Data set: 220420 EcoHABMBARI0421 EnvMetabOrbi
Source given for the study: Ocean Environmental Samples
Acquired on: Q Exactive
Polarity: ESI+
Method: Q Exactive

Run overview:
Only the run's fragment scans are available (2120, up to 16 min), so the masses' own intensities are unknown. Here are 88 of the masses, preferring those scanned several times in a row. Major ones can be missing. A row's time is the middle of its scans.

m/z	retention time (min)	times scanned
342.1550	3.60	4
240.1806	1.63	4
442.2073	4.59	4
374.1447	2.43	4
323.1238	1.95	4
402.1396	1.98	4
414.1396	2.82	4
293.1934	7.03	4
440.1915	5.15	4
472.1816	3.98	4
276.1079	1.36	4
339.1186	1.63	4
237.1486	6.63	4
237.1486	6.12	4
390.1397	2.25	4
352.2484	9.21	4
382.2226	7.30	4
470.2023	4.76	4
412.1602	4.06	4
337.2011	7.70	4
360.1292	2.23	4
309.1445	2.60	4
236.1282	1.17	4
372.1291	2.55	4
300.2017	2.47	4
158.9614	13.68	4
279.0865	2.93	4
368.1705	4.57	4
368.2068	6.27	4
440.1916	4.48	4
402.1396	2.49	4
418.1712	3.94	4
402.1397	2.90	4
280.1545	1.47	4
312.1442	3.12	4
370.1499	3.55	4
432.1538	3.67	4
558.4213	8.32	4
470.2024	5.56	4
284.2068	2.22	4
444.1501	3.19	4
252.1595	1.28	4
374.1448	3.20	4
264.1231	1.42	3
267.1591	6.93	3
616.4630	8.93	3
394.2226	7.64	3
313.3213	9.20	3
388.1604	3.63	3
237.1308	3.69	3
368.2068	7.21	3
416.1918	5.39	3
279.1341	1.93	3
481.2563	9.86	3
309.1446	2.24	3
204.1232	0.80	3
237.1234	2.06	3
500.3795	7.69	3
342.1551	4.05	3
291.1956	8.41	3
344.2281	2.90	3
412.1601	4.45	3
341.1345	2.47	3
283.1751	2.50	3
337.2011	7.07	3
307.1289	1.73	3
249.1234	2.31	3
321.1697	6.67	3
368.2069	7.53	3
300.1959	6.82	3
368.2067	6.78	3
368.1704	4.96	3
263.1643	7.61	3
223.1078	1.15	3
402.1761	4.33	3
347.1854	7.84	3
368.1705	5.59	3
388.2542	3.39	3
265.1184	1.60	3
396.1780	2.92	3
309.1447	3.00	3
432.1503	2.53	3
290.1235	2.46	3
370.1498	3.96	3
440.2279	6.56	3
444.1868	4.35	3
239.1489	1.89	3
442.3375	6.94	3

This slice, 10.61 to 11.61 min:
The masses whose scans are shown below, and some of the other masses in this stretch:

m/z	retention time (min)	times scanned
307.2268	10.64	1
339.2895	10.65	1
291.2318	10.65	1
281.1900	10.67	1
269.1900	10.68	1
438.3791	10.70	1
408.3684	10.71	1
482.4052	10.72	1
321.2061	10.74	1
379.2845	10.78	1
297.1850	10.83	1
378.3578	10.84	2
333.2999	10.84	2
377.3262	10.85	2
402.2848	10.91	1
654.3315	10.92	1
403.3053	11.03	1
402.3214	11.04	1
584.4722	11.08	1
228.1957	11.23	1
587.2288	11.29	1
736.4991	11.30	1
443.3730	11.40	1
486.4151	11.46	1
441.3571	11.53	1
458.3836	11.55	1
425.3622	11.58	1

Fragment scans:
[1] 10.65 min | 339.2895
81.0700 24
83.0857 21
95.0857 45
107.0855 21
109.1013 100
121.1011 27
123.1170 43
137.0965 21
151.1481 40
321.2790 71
Assigned product ions: 321.2790 C21H37O2+, 123.1170 C9H15+, 109.1013 C8H13+, 95.0857 C7H11+. Level 3: related to FA 20:2, with +CH2O (+30.0106 Da). So [M+H]+ of C21H38O3. The scaffold is a hypothesis.

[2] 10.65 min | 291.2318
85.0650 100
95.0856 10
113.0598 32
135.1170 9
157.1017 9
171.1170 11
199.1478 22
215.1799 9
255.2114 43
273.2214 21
Assigned product ions: 255.2114 C19H27+, 113.0598 C6H9O2+, 85.0650 C5H9O+. Ion formula C19H31O2+; adduct and structure open.

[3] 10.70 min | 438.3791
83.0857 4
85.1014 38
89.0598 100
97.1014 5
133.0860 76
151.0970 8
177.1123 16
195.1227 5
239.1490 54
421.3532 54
Fragments: 421.3532 C23H49O6+, 239.1490 C10H23O6+. Ion C23H52NO6+, likely [M+NH4]+ of C23H48O6; structure open. Class: Organooxygen compounds.

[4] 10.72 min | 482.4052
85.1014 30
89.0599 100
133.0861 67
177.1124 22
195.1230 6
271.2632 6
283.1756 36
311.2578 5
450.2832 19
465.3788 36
Assigned product ions: 465.3788 C25H53O7+, 283.1756 C12H27O7+, 195.1230 C8H19O5+, 85.1014 C6H13+. Ion C25H56NO7+, likely [M+NH4]+ of C25H52O7; structure open. Class: Organooxygen compounds.

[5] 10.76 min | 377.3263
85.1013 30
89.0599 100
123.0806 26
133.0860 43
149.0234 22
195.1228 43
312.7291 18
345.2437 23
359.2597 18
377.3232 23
Fragment formulas: 195.1228 C8H19O5+, 123.0806 C8H11O+, 85.1013 C6H13+. Tentative composition C21H45O5+.
Ranked candidates for C21H44O5 [M+H]+:
  2-[2-[2-(2-tridecoxyethoxy)ethoxy]ethoxy]ethanol, CCCCCCCCCCCCCOCCOCCOCCOCCO: 0.37
  none of these: 0.63

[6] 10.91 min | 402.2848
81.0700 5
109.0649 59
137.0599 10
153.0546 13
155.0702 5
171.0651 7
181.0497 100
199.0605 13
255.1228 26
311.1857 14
Fragments: 199.0605 C9H11O5+, 181.0497 C9H9O4+, 153.0546 C8H9O3+, 109.0649 C7H9O+. Ion C21H40NO6+, likely [M+NH4]+ of C21H36O6; structure open.
Ranked candidates for C21H36O6 [M+NH4]+:
  tributyl cyclohexane-1,2,4-tricarboxylate, CCCCOC(=O)C1CCC(C(=O)OCCCC)C(C(=O)OCCCC)C1: 0.22
  tributyl cyclohexane-1,2,3-tricarboxylate, CCCCOC(=O)C1CCCC(C(=O)OCCCC)C1C(=O)OCCCC: 0.13
  tributyl cyclohexane-1,3,5-tricarboxylate, CCCCOC(=O)C1CC(C(=O)OCCCC)CC(C(=O)OCCCC)C1: 0.11
  tris(2-methylpropyl) cyclohexane-1,2,3-tricarboxylate, CC(C)COC(=O)C1CCCC(C(=O)OCC(C)C)C1C(=O)OCC(C)C: 0.09
  tris(2-methylpropyl) cyclohexane-1,3,5-tricarboxylate, CC(C)COC(=O)C1CC(C(=O)OCC(C)C)CC(C(=O)OCC(C)C)C1: 0.07
  none of these: 0.38

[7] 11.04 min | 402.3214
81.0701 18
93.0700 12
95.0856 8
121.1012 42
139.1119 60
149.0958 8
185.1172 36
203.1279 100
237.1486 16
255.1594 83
Fragment formulas: 203.1279 C10H19O4+, 139.1119 C9H15O+, 121.1012 C9H13+. Ion C22H44NO5+, likely [M+NH4]+ of C22H40O5; structure open. Class: Fatty Acyls.

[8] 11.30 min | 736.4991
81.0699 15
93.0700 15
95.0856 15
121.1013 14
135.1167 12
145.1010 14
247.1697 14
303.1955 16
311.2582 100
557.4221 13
Peaks explained: 311.2582 C19H35O3+, 303.1955 C19H27O3+. Tentative composition C41H70NO10+.

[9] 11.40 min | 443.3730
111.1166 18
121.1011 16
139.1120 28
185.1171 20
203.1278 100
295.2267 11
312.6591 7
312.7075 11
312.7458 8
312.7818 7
Assigned product ions: 203.1278 C10H19O4+, 139.1120 C9H15O+. Ion C26H51O5+, likely [M+H]+ of C26H50O5; structure open. Class: Fatty Acyls.

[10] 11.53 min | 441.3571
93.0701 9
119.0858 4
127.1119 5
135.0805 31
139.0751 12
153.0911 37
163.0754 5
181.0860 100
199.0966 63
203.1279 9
Assigned ions: 199.0966 C10H15O4+, 181.0860 C10H13O3+, 153.0911 C9H13O2+, 135.0805 C9H11O+. Ion C26H49O5+, likely [M+H]+ of C26H48O5; structure open.

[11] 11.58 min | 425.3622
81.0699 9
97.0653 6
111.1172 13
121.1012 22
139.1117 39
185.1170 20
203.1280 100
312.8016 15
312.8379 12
Assigned ions: 203.1280 C10H19O4+, 185.1170 C10H17O3+, 139.1117 C9H15O+, 121.1012 C9H13+, 111.1172 C8H15+, 81.0699 C6H9+. Ion C26H49O4+, likely [M+H]+ of C26H48O4; structure open. Class: Fatty Acyls.

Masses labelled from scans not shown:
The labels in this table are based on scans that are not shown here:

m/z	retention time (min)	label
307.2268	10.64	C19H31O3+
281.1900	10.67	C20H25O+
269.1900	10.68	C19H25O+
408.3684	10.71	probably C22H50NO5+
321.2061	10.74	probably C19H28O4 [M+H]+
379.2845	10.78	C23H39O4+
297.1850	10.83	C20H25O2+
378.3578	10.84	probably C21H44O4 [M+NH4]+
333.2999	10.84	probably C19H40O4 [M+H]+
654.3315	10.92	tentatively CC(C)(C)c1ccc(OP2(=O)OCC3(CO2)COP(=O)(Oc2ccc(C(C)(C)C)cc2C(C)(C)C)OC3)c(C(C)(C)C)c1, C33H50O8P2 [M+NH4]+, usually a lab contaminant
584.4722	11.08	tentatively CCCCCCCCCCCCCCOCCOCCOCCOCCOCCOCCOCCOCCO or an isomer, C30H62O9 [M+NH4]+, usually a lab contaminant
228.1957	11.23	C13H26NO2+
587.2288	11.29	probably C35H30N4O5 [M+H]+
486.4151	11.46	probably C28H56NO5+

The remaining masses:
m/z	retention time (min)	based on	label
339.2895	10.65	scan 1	probably C21H38O3 [M+H]+
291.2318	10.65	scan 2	C19H31O2+
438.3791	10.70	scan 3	probably C23H48O6 [M+NH4]+
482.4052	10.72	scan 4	probably C25H52O7 [M+NH4]+
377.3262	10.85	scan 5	tentatively C21H45O5+
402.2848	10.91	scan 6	probably C21H36O6 [M+NH4]+
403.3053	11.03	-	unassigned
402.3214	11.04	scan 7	probably C22H40O5 [M+NH4]+
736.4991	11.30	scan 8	tentatively C41H70NO10+
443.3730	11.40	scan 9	probably C26H50O5 [M+H]+
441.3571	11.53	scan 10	probably C26H48O5 [M+H]+
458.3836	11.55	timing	probably [M+NH4]+ of the molecule that gives 441.3571 (C26H48O5)
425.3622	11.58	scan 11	probably C26H48O4 [M+H]+

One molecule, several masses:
- At 11.53 min, 2 masses probably come from one molecule, C26H48O5: 441.3571 [M+H]+ and 458.3836 [M+NH4]+.